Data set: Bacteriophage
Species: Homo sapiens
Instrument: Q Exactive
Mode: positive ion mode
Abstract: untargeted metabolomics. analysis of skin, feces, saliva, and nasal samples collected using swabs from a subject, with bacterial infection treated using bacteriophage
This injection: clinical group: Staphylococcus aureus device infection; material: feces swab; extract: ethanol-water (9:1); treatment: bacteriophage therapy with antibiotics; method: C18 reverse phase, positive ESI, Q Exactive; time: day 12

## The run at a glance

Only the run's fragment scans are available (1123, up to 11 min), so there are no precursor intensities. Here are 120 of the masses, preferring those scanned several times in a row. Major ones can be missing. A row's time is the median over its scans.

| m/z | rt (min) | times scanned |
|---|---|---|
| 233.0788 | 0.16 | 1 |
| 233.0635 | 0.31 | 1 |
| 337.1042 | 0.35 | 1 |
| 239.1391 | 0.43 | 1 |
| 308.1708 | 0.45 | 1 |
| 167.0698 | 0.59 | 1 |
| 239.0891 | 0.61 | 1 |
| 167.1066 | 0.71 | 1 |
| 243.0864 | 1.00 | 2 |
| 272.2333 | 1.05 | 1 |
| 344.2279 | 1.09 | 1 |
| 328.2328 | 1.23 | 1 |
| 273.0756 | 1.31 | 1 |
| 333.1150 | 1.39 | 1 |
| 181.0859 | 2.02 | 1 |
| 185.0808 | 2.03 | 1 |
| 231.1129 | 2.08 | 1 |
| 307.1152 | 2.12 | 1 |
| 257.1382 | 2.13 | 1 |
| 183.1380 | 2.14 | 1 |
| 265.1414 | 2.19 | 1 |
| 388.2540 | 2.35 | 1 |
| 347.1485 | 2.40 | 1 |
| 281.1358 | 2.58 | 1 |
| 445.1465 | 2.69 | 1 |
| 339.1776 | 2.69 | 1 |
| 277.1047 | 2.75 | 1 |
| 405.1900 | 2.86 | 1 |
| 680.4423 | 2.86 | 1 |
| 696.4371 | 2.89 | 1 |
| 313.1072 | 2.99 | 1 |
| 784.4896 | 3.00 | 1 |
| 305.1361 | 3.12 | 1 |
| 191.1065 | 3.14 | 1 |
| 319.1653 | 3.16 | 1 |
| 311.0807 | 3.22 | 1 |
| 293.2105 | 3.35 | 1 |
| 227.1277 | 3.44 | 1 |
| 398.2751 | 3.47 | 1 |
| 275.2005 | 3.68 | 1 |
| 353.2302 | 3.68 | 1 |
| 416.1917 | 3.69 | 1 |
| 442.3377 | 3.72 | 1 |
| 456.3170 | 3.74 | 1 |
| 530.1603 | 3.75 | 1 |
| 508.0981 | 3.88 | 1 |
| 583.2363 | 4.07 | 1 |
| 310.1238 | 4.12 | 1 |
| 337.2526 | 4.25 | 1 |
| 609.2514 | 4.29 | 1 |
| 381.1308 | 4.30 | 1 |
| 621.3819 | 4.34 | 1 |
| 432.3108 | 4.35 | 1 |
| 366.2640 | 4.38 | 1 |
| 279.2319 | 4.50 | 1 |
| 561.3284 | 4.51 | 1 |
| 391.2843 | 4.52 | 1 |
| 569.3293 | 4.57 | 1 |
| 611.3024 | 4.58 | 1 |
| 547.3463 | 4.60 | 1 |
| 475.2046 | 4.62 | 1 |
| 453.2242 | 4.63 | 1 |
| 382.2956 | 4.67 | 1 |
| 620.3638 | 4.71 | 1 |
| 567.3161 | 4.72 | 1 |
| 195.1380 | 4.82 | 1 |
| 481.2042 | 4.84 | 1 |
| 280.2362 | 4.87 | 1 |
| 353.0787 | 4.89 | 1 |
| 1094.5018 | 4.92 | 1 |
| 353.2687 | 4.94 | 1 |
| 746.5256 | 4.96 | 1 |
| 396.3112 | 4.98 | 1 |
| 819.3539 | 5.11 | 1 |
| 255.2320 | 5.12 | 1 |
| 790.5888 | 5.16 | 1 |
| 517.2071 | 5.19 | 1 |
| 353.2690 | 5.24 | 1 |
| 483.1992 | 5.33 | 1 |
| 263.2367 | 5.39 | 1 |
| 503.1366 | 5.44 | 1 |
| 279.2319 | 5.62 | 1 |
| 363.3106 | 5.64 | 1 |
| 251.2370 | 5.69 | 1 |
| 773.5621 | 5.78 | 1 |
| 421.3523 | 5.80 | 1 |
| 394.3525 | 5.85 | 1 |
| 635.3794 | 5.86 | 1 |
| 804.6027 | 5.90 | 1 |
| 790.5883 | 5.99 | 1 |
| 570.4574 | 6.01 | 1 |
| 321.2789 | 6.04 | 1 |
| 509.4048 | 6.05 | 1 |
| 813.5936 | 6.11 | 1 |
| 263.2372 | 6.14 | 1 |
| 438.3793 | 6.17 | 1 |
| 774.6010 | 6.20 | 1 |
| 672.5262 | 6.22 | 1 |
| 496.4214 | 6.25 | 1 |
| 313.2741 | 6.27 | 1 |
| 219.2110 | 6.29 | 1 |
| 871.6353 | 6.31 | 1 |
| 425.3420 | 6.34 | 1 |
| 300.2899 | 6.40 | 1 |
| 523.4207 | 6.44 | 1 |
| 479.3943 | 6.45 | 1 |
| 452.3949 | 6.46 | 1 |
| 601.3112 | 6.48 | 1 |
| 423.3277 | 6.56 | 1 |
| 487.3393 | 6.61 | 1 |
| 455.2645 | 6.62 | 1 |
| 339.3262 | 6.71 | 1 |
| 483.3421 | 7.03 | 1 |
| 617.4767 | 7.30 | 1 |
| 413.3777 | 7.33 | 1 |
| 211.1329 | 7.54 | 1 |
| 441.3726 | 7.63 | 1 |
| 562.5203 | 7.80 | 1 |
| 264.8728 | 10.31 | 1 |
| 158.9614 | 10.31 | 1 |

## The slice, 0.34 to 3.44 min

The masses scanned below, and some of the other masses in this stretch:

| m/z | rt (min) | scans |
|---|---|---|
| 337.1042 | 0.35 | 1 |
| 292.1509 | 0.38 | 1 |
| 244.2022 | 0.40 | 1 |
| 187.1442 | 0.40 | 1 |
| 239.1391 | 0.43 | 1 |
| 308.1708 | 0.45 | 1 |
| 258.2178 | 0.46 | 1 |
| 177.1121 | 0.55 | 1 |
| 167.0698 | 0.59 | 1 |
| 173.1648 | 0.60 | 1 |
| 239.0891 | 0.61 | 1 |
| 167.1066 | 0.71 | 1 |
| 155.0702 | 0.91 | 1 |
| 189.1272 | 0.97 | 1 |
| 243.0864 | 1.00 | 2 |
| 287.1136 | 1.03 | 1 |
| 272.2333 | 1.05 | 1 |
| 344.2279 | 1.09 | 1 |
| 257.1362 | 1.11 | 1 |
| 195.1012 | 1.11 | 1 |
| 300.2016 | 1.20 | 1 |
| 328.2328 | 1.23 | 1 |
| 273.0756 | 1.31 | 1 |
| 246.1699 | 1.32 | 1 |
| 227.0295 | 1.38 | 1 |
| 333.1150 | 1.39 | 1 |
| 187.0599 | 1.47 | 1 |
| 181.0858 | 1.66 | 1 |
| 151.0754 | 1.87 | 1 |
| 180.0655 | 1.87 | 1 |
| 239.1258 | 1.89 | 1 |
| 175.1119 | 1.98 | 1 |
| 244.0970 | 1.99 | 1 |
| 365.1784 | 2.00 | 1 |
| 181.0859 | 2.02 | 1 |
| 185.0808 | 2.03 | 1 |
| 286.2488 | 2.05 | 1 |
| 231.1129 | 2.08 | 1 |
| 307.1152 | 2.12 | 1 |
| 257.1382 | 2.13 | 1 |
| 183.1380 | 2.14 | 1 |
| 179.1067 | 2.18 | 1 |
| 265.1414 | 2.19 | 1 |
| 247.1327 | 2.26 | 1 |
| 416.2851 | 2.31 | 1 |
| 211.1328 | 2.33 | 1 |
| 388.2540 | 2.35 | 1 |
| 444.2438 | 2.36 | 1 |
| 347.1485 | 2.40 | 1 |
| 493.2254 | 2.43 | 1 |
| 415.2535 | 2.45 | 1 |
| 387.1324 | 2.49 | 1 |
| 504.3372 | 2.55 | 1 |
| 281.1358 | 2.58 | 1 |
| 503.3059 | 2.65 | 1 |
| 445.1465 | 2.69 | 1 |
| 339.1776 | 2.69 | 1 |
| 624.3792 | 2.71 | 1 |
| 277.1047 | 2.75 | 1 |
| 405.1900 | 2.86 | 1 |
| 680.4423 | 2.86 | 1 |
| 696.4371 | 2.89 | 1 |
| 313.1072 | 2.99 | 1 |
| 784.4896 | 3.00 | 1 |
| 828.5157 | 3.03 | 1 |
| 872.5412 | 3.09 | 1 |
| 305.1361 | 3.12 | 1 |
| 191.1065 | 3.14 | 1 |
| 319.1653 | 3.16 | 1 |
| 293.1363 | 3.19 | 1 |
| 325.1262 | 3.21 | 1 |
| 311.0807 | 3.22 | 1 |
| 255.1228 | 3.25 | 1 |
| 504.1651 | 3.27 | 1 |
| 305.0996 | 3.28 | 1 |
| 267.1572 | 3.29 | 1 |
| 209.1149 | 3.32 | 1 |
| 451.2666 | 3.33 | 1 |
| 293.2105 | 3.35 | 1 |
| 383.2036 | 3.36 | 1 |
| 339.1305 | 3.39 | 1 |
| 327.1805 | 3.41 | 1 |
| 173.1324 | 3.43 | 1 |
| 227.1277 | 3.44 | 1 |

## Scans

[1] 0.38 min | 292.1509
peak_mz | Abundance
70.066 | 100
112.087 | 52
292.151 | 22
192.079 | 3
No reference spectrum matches. No confident formula. Precursor loses C6H12O6 to 112.087. Fragments with one fitting formula: 112.087 C5H10N3+, 70.066 C4H8N+. Commonly read as 70.066 (proline immonium), though other structures fit.

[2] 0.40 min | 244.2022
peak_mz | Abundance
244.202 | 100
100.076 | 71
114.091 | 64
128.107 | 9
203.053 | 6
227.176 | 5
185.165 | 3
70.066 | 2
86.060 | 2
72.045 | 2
The ion is C12H26N3O2+.
Peak assignments: 100.076 = C5H10NO+ (C7H16N2O lost) | 114.091 = C6H12NO+ (C6H14N2O lost) | 128.107 = C7H14NO+ (C5H12N2O lost) | 227.176 = C12H23N2O2+ (NH3 lost) | 244.202 = precursor

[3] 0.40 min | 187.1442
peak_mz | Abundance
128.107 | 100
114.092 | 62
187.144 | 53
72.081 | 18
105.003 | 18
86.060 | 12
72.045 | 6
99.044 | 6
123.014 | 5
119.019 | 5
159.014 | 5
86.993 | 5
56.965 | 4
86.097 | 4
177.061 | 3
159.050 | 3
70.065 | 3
Ion C9H19N2O2+, likely [M+H]+ of C9H18N2O2; structure open.
Peak assignments: 72.045 = C3H6NO+ (C6H13NO lost) | 72.081 = C4H10N+ (C5H9NO2 lost) | 86.060 = C4H8NO+ (C5H11NO lost) | 99.044 = C5H7O2+ (C4H12N2 lost) | 114.092 = C6H12NO+ (C3H7NO lost) | 128.107 = C7H14NO+ (C2H5NO lost) | 187.144 = precursor

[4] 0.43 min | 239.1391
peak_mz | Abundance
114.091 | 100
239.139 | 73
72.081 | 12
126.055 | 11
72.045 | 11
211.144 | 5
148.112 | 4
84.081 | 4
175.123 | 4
The ion is C12H19N2O3+.
Peak assignments: 72.045 = C3H6NO+ (C9H13NO2 lost) | 72.081 = C4H10N+ (C8H9NO3 lost) | 114.091 = C6H12NO+ (C6H7NO2 lost) | 126.055 = C6H8NO2+ (C6H11NO lost) | 148.112 = C10H14N+ (C2H5NO3 lost) | 211.144 = C11H19N2O2+ (CO lost) | 239.139 = precursor

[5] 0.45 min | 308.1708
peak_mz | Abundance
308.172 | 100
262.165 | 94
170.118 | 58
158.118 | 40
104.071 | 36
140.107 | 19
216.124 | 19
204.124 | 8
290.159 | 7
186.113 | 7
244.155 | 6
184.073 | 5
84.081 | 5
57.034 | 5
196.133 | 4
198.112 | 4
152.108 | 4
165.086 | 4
Ion C13H26NO7+, likely [M+H]+ of C13H25NO7; structure open.
Peak assignments: 57.034 = C3H5O+ | 84.081 = C5H10N+ | 104.071 = C4H10NO2+ | 140.107 = C8H14NO+ (C5H12O6 lost) | 152.108 = C9H14NO+ | 158.118 = C8H16NO2+ (C5H10O5 lost) | 170.118 = C9H16NO2+ (C4H10O5 lost) | 186.113 = C9H16NO3+ (C4H10O4 lost) | 196.133 = C11H18NO2+ | 198.112 = C10H16NO3+ | 204.124 = C9H18NO4+ (C4H8O3 lost) | 216.124 = C10H18NO4+ (C3H8O3 lost) | 244.155 = C12H22NO4+ (CH2O2 + H2O lost) | 262.165 = C12H24NO5+ (CH2O2 lost) | 290.159 = C13H24NO6+ (H2O lost) | 308.172 = precursor
Possible structures for C13H25NO7 [M+H]+ (probability): O=C(O)CCCCCCC(NCC(O)C(O)CO)C(=O)O (in silico) (22%) | not listed (78%)

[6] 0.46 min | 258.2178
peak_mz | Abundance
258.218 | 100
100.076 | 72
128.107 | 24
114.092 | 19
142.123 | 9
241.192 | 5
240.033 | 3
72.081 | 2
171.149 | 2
Ion C13H28N3O2+, likely [M+H]+ of C13H27N3O2; structure open.
Peak assignments: 100.076 = C5H10NO+ (C8H18N2O lost) | 114.092 = C6H12NO+ (C7H16N2O lost) | 128.107 = C7H14NO+ (C6H14N2O lost) | 142.123 = C8H16NO+ (C5H12N2O lost) | 258.218 = precursor
Possible structures for C13H27N3O2 [M+H]+ (probability): CCCC(=O)NCCCCNCCCNC(C)=O (in silico) (12%) | CCCC(=O)NCCCNCCCCNC(C)=O (in silico) (7%) | not listed (81%)

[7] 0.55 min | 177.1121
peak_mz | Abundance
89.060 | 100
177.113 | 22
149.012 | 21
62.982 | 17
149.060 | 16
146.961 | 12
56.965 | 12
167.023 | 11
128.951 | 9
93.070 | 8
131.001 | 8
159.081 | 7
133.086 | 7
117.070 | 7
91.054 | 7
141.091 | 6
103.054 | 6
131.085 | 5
The ion is C8H17O4+.
Peak assignments: 89.060 = C4H9O2+ (C4H8O2 lost) | 91.054 = C7H7+ | 93.070 = C7H9+ | 133.086 = C6H13O3+ (C2H4O lost) | 141.091 = C8H13O2+ (2 H2O lost) | 177.113 = precursor

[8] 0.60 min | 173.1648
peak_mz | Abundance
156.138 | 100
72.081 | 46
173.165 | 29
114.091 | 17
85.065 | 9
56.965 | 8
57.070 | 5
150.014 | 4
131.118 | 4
Ion C9H21N2O+, likely [M+H]+ of C9H20N2O; structure open.
Peak assignments: 57.070 = C4H9+ (C5H12N2O lost) | 72.081 = C4H10N+ (C5H11NO lost) | 85.065 = C5H9O+ (C4H12N2 lost) | 114.091 = C6H12NO+ (C3H9N lost) | 156.138 = C9H18NO+ (NH3 lost) | 173.165 = precursor

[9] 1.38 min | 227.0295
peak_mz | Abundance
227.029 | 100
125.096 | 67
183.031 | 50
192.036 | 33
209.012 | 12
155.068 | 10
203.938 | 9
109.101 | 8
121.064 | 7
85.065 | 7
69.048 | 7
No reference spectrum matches. No confident formula.

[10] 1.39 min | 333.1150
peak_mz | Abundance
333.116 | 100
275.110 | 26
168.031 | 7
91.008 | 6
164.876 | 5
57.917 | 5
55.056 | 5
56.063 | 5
Best ion formula, uncertain: C12H22NaO9+. This scan alone may not settle the call.

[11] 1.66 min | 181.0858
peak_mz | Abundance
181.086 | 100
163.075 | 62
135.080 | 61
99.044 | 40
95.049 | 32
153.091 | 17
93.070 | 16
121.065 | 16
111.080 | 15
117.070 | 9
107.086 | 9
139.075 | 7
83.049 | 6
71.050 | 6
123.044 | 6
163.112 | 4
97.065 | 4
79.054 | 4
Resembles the [M+H-H2O]+ spectrum of 3,4-dihydroxyphenylglycol (OCC(O)c1ccc(O)c(O)c1, m/z 153.0546); the precursor differs by +C2H4. That gives C10H13O3+. The formula is firmer than the structure.
Peak assignments: 79.054 = C6H7+ (C4H6O3 lost) | 83.049 = C5H7O+ (C5H6O2 lost) | 93.070 = C7H9+ (C3H4O3 lost) | 95.049 = C6H7O+ (C4H6O2 lost) | 97.065 = C6H9O+ (C4H4O2 lost) | 107.086 = C8H11+ (C2H2O3 lost) | 111.080 = C7H11O+ (C3H2O2 lost) | 121.065 = C8H9O+ (C2H4O2 lost) | 123.044 = C7H7O2+ (C3H6O lost) | 135.080 = C9H11O+ (CH2O2 lost) | 139.075 = C8H11O2+ (C2H2O lost) | 153.091 = C9H13O2+ (CO lost) | 163.075 = C10H11O2+ (H2O lost) | 181.086 = precursor

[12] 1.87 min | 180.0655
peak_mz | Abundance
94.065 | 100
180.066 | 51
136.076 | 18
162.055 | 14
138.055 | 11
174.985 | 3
[M+H]+ of 4-Acetamidobenzoic acid (C9H9NO3); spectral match. CC(=O)Nc1ccc(C(=O)O)cc1.
Peak assignments: 94.065 = C6H8N+ (C3H2O3 lost) | 136.076 = C8H10NO+ (CO2 lost) | 138.055 = C7H8NO2+ (C2H2O lost) | 162.055 = C9H8NO2+ (H2O lost) | 180.066 = precursor

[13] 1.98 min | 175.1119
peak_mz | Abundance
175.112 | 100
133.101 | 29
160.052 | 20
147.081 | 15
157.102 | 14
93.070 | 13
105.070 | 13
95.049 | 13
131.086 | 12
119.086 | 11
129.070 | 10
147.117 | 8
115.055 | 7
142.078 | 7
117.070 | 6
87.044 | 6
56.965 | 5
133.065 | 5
The ion is C12H15O+.
Peak assignments: 93.070 = C7H9+ (C5H6O lost) | 95.049 = C6H7O+ (C6H8 lost) | 105.070 = C8H9+ (C4H6O lost) | 115.055 = C9H7+ (C3H8O lost) | 117.070 = C9H9+ (C3H6O lost) | 119.086 = C9H11+ (C3H4O lost) | 129.070 = C10H9+ (C2H6O lost) | 131.086 = C10H11+ (C2H4O lost) | 133.065 = C9H9O+ (C3H6 lost) | 133.101 = C10H13+ (C2H2O lost) | 142.078 = C11H10+• | 147.081 = C10H11O+ (C2H4 lost) | 147.117 = C11H15+ (CO lost) | 157.102 = C12H13+ (H2O lost) | 175.112 = precursor

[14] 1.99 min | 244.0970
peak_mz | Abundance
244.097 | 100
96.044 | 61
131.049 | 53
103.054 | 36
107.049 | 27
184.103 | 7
The ion is C14H14NO3+.
Peak assignments: 96.044 = C5H6NO+ (C9H8O2 lost) | 103.054 = C8H7+ (C6H7NO3 lost) | 107.049 = C7H7O+ (C7H7NO2 lost) | 131.049 = C9H7O+ (C5H7NO2 lost) | 244.097 = precursor

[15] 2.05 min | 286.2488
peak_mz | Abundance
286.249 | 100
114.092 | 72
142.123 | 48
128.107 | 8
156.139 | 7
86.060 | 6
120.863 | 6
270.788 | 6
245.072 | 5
The ion is C15H32N3O2+.
Peak assignments: 86.060 = C4H8NO+ | 114.092 = C6H12NO+ (C9H20N2O lost) | 128.107 = C7H14NO+ (C8H18N2O lost) | 142.123 = C8H16NO+ (C7H16N2O lost) | 156.139 = C9H18NO+ (C6H14N2O lost) | 286.249 = precursor

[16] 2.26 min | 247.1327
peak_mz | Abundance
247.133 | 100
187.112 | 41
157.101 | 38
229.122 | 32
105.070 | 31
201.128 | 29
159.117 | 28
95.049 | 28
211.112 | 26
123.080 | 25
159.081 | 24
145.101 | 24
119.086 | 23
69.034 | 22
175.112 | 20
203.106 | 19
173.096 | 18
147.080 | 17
The ion is C15H19O3+.
Peak assignments: 69.034 = C4H5O+ (C11H14O2 lost) | 95.049 = C6H7O+ (C9H12O2 lost) | 105.070 = C8H9+ (C7H10O3 lost) | 119.086 = C9H11+ (C6H8O3 lost) | 123.080 = C8H11O+ (C7H8O2 lost) | 145.101 = C11H13+ (C4H6O3 lost) | 147.080 = C10H11O+ (C5H8O2 lost) | 157.101 = C12H13+ (C3H6O3 lost) | 159.081 = C11H11O+ (C4H8O2 lost) | 159.117 = C12H15+ (C3H4O3 lost) | 173.096 = C12H13O+ (C3H6O2 lost) | 175.112 = C12H15O+ (C3H4O2 lost) | 187.112 = C13H15O+ (C2H4O2 lost) | 201.128 = C14H17O+ (CH2O2 lost) | 203.106 = C13H15O2+ (C2H4O lost) | 211.112 = C15H15O+ (2 H2O lost) | 229.122 = C15H17O2+ (H2O lost) | 247.133 = precursor

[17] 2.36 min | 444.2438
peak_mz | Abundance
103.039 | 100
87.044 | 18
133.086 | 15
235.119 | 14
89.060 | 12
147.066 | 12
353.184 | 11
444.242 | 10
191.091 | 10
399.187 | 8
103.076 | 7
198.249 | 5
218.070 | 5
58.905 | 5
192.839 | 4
Ion C18H38NO11+, likely [M+NH4]+ of C18H34O11; structure open.
Peak assignments: 87.044 = C4H7O2+ | 89.060 = C4H9O2+ | 103.039 = C4H7O3+ | 103.076 = C5H11O2+ | 133.086 = C6H13O3+ | 147.066 = C6H11O4+ | 191.091 = C8H15O5+ | 235.119 = C10H19O6+ | 353.184 = C18H27NO6+• | 399.187 = C16H31O11+ (C2H7N lost) | 444.242 = precursor
Possible structures for C18H34O11 [M+NH4]+ (probability): CCOC(=O)COCCOCCOCCOCCOCCOCCOCC(=O)O (in silico) (12%) | COC(=O)COCCOCCOCCOCCOCCOCCOCC(=O)OC (5%) | COC(=O)CCOCCOCCOCCOCCOCCOCCOCC(=O)O (5%) | not listed (78%)

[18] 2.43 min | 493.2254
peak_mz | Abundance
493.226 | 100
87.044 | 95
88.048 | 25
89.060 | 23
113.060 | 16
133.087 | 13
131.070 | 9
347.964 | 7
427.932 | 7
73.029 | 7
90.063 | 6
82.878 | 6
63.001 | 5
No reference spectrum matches. Ranked ion formulas (unconfirmed): C20H38NaO12+, score 0.34; C26H37O7S+, score 0.09. Fragments with one fitting formula: 133.087 C6H13O3+, 131.070 C6H11O3+, 113.060 C6H9O2+, 89.060 C4H9O2+, 87.044 C4H7O2+, 73.029 C3H5O2+. Commonly read as 89.060 (polyethylene glycol unit), though other structures fit.

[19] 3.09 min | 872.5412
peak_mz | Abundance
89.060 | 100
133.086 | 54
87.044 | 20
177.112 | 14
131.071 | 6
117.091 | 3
[M+NH4]+ of C38H78O20, probably OCCOCCOCCOCCOCCOCCOCCOCCOCCOCCOCCOCCOCCOCCOCCOCCOCCOCCOCCO.
Peak assignments: 87.044 = C4H7O2+ | 89.060 = C4H9O2+ (*CCOCCO) | 131.071 = C6H11O3+ | 133.086 = C6H13O3+ (*CCOCCOCCO) | 177.112 = C8H17O4+ (*CCOCCOCCOCCO)
Possible structures for C38H78O20 [M+NH4]+ (probability): OCCOCCOCCOCCOCCOCCOCCOCCOCCOCCOCCOCCOCCOCCOCCOCCOCCOCCOCCO (73%) | not listed (27%)

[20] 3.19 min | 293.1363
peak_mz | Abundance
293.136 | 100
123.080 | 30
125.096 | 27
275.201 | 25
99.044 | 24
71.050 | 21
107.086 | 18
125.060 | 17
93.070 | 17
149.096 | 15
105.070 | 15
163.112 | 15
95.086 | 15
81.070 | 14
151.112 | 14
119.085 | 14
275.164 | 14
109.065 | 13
Best ion formula, uncertain: C14H22NaO5+. The call may need more than this one scan.
Peak assignments: 71.050 = C4H7O+ | 81.070 = C6H9+ | 93.070 = C7H9+ | 95.086 = C7H11+ (C7H11NaO5 lost) | 99.044 = C5H7O2+ (C9H15NaO3 lost) | 105.070 = C8H9+ (C6H13NaO5 lost) | 107.086 = C8H11+ (C6H11NaO5 lost) | 109.065 = C7H9O+ (C7H13NaO4 lost) | 119.085 = C9H11+ (C5H11NaO5 lost) | 123.080 = C8H11O+ (C6H11NaO4 lost) | 125.060 = C7H9O2+ (C7H13NaO3 lost) | 125.096 = C8H13O+ (C6H9NaO4 lost) | 149.096 = C10H13O+ (C4H9NaO4 lost) | 151.112 = C10H15O+ (C4H7NaO4 lost) | 163.112 = C11H15O+ (C3H7NaO4 lost) | 293.136 = precursor

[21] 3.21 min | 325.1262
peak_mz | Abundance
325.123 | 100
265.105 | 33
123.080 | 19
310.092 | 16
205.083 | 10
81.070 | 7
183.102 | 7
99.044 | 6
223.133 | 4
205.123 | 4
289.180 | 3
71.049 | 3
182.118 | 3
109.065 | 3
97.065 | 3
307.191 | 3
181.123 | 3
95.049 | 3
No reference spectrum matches. No confident formula. Precursor loses C2H4O2 to 265.105. Fragments with one fitting formula: 123.080 C8H11O+, 109.065 C7H9O+, 99.044 C5H7O2+, 97.065 C6H9O+, 95.049 C6H7O+, 81.070 C6H9+, 71.049 C4H7O+.

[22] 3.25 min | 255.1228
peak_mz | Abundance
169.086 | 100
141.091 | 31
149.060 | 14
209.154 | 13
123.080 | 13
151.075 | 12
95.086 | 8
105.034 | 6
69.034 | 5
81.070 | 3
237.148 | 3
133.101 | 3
Ion C13H19O5+, likely [M+H]+ of C13H18O5; structure open.
Peak assignments: 69.034 = C4H5O+ (C9H14O4 lost) | 95.086 = C7H11+ (C6H8O5 lost) | 105.034 = C7H5O+ (C6H14O4 lost) | 123.080 = C8H11O+ (C5H8O4 lost) | 141.091 = C8H13O2+ (C5H6O3 lost) | 149.060 = C9H9O2+ (C4H10O3 lost) | 151.075 = C9H11O2+ (C4H8O3 lost) | 169.086 = C9H13O3+ (C4H6O2 lost)

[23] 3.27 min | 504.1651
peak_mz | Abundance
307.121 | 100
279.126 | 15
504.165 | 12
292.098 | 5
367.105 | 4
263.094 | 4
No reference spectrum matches. Ranked ion formulas (unconfirmed): C28H26NO8+, score 0.82. The first would be C28H25NO8 as [M+H]+.

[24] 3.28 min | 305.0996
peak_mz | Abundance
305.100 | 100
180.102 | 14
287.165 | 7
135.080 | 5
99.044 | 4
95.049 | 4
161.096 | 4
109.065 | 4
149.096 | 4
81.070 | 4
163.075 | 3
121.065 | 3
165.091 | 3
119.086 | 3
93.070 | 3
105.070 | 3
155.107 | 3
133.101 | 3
Best ion formula, uncertain: C14H18NaO6+.
Peak assignments: 81.070 = C6H9+ | 93.070 = C7H9+ | 95.049 = C6H7O+ | 99.044 = C5H7O2+ | 105.070 = C8H9+ | 109.065 = C7H9O+ (C7H9NaO5 lost) | 119.086 = C9H11+ (C5H7NaO6 lost) | 121.065 = C8H9O+ (C6H9NaO5 lost) | 133.101 = C10H13+ (C4H5NaO6 lost) | 135.080 = C9H11O+ (C5H7NaO5 lost) | 149.096 = C10H13O+ (C4H5NaO5 lost) | 155.107 = C9H15O2+ (C5H3NaO4 lost) | 161.096 = C11H13O+ (C3H5NaO5 lost) | 163.075 = C10H11O2+ (C4H7NaO4 lost) | 165.091 = C10H13O2+ (C4H5NaO4 lost) | 305.100 = precursor
Possible structures for C14H18O6 [M+Na]+ (probability): diethyl 2,5-dioxobicyclo[2.2.2]octane-1,4-dicarboxylate, CCOC(=O)C12CCC(C(=O)OCC)(CC1=O)C(=O)C2 (32%) | not listed (68%)

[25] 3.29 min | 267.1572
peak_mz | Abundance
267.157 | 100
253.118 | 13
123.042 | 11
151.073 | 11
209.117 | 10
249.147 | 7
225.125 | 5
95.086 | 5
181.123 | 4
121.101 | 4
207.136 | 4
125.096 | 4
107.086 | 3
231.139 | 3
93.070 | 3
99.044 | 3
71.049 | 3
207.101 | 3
Best ion formula, uncertain: C13H24NaO4+. The call may need more than this one scan.
Peak assignments: 71.049 = C4H7O+ (C9H17NaO3 lost) | 93.070 = C7H9+ | 95.086 = C7H11+ (C6H13NaO4 lost) | 99.044 = C5H7O2+ (C8H17NaO2 lost) | 107.086 = C8H11+ | 121.101 = C9H13+ | 123.042 = C5H8NaO2+ (C8H16O2 lost) | 125.096 = C8H13O+ (C5H11NaO3 lost) | 151.073 = C7H12NaO2+ (C6H12O2 lost) | 181.123 = C11H17O2+ | 207.136 = C11H20NaO2+ (C2H4O2 lost) | 267.157 = precursor
Possible structures for C13H24O4 [M+Na]+ (probability): Brassylic acid, O=C(O)CCCCCCCCCCCC(=O)O (23%) | CC(C)C(O)C1(C)CCC(C(=O)O)C(C)(C)O1 (3%) | not listed (74%)

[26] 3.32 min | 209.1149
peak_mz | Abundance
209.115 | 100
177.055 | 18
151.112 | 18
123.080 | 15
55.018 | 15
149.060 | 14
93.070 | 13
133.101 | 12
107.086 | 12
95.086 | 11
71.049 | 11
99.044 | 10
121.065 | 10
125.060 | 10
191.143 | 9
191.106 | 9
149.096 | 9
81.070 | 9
Best ion formula, uncertain: C10H18NaO3+. The call may need more than this one scan.
Peak assignments: 55.018 = C3H3O+ (C7H15NaO2 lost) | 71.049 = C4H7O+ (C6H11NaO2 lost) | 81.070 = C6H9+ (C4H9NaO3 lost) | 93.070 = C7H9+ | 95.086 = C7H11+ (C3H7NaO3 lost) | 99.044 = C5H7O2+ (C5H11NaO lost) | 107.086 = C8H11+ | 121.065 = C8H9O+ | 123.080 = C8H11O+ | 125.060 = C7H9O2+ | 133.101 = C10H13+ | 149.096 = C10H13O+ | 151.112 = C10H15O+ | 209.115 = precursor

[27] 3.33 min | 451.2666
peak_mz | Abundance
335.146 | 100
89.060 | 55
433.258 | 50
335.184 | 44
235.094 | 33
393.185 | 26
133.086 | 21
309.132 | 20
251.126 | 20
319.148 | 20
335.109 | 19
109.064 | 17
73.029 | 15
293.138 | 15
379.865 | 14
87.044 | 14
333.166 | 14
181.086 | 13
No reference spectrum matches. Ranked ion formulas (unconfirmed): C23H40NaO7+, score 0.61. The first would be C23H40O7 as [M+Na]+. If C23H40NaO7+: fragments: 433.258 C23H38NaO6+, 335.184 C17H28NaO5+, 335.146 C16H24NaO6+, 309.132 C14H22NaO6+, 251.126 C12H20NaO4+, 235.094 C11H16NaO4+, 181.086 C10H13O3+, 133.086 C6H13O3+, 109.064 C7H9O+, 89.060 C4H9O2+, 87.044 C4H7O2+, 73.029 C3H5O2+. Precursor loses H2O to 433.258.

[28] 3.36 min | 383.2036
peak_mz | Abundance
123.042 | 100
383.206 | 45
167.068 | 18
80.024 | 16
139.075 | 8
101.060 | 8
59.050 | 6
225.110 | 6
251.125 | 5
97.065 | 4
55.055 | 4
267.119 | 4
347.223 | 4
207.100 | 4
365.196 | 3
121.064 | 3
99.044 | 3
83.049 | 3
Best ion formula, uncertain: C18H32NaO7+. This ion alone may not settle the call.
Peak assignments: 55.055 = C4H7+ | 59.050 = C3H7O+ | 97.065 = C6H9O+ | 101.060 = C5H9O2+ | 123.042 = C5H8NaO2+ | 139.075 = C8H11O2+ | 167.068 = C7H12NaO3+ | 225.110 = C10H18NaO4+ (C8H14O3 lost) | 251.125 = C12H20NaO4+ (C6H12O3 lost) | 383.206 = precursor

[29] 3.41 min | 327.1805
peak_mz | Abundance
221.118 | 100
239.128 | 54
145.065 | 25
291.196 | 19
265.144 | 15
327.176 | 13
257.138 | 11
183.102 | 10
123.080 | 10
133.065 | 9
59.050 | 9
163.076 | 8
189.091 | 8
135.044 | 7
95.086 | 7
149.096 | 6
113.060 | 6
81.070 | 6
Ion C17H27O6+, likely [M+H]+ of C17H26O6; structure open.
Peak assignments: 59.050 = C3H7O+ | 81.070 = C6H9+ | 95.086 = C7H11+ | 113.060 = C6H9O2+ | 123.080 = C8H11O+ | 133.065 = C9H9O+ (C8H18O5 lost) | 135.044 = C8H7O2+ (C9H20O4 lost) | 145.065 = C10H9O+ | 149.096 = C10H13O+ (C7H14O5 lost) | 163.076 = C10H11O2+ (C7H16O4 lost) | 183.102 = C10H15O3+ (C7H12O3 lost) | 221.118 = C13H17O3+ (C4H10O3 lost) | 239.128 = C13H19O4+ (C4H8O2 lost) | 257.138 = C13H21O5+ (C4H6O lost) | 265.144 = C15H21O4+ (C2H6O2 lost)

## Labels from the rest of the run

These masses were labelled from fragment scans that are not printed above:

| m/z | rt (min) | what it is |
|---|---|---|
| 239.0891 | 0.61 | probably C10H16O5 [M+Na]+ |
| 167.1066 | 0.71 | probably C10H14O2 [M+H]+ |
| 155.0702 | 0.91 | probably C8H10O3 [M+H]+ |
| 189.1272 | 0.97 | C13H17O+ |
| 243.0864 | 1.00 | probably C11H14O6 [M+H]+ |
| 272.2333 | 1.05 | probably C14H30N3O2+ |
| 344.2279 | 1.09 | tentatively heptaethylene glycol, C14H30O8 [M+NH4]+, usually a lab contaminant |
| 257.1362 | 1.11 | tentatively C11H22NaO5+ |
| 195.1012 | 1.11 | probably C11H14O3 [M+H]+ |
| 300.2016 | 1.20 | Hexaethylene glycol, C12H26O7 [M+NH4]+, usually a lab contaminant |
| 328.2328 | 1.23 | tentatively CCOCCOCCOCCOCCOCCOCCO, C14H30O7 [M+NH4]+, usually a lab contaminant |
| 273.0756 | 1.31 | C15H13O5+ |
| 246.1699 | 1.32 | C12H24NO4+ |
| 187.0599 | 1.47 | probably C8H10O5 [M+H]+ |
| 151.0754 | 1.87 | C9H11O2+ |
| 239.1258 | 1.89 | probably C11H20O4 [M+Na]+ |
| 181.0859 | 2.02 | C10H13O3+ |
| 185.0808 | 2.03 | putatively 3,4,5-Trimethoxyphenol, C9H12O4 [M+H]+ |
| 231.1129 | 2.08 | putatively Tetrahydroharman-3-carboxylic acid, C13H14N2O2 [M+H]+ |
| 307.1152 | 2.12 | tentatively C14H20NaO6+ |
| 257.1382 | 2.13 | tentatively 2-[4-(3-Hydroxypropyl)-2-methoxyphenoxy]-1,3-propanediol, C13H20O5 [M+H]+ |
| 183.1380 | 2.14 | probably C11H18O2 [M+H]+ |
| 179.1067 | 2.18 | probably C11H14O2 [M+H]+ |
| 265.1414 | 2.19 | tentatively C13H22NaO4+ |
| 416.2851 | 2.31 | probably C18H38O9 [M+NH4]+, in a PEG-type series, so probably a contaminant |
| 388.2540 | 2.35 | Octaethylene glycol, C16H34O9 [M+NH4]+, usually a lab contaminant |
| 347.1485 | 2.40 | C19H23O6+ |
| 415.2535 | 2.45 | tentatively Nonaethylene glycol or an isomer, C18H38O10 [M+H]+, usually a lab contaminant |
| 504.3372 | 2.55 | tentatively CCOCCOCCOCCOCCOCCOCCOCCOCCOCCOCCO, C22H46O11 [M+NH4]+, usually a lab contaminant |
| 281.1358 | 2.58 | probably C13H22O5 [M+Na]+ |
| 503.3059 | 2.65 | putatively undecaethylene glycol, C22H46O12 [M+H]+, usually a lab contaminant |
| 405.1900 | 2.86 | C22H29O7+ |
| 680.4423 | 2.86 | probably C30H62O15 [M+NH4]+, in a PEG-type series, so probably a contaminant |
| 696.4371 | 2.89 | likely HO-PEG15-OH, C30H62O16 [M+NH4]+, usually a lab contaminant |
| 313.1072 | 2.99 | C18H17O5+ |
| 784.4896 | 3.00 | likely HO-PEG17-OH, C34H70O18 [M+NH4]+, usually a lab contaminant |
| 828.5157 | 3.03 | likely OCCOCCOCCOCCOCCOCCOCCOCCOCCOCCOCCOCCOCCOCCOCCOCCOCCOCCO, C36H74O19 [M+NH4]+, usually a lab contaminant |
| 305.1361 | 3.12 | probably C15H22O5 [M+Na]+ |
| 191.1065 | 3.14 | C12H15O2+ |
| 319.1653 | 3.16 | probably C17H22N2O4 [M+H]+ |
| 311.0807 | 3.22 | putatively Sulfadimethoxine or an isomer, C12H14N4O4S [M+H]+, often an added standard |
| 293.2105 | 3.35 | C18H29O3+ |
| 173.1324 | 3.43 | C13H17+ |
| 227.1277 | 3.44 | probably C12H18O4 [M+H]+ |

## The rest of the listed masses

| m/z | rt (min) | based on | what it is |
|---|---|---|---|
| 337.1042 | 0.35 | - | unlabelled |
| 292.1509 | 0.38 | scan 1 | unlabelled |
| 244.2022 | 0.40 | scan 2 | C12H26N3O2+ |
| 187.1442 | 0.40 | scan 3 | probably C9H18N2O2 [M+H]+ |
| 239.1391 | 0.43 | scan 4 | C12H19N2O3+ |
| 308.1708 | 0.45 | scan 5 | probably C13H25NO7 [M+H]+ |
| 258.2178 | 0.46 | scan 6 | probably C13H27N3O2 [M+H]+ |
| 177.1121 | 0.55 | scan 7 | C8H17O4+ |
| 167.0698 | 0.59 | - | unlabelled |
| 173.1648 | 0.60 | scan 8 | probably C9H20N2O [M+H]+ |
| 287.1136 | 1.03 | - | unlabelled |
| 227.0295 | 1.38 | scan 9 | unlabelled |
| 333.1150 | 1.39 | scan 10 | tentatively C12H22NaO9+ |
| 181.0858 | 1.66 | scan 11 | C10H13O3+ |
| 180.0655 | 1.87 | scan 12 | putatively 4-Acetamidobenzoic acid, C9H9NO3 [M+H]+ |
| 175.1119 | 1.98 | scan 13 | C12H15O+ |
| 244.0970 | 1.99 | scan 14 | C14H14NO3+ |
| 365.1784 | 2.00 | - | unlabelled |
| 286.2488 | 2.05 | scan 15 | C15H32N3O2+ |
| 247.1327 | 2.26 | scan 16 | C15H19O3+ |
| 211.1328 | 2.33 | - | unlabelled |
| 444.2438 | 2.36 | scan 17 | probably C18H34O11 [M+NH4]+ |
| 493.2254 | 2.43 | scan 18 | unlabelled |
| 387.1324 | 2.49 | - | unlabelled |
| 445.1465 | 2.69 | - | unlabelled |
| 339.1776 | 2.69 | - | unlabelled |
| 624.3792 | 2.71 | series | probably a PEG-type polymer or detergent, in a series with steps of C2H4O |
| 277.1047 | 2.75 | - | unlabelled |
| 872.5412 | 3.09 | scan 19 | likely OCCOCCOCCOCCOCCOCCOCCOCCOCCOCCOCCOCCOCCOCCOCCOCCOCCOCCOCCO, C38H78O20 [M+NH4]+, usually a lab contaminant |
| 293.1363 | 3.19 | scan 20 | tentatively C14H22NaO5+ |
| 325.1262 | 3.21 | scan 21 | unlabelled |
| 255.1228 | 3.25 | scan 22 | probably C13H18O5 [M+H]+ |
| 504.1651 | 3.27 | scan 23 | unlabelled |
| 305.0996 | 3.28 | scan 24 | tentatively C14H18NaO6+ |
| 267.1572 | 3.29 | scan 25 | tentatively C13H24NaO4+ |
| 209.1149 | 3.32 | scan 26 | tentatively C10H18NaO3+ |
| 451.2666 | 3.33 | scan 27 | unlabelled |
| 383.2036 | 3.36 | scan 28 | tentatively C18H32NaO7+ |
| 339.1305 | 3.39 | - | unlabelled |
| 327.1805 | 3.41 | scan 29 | probably C17H26O6 [M+H]+ |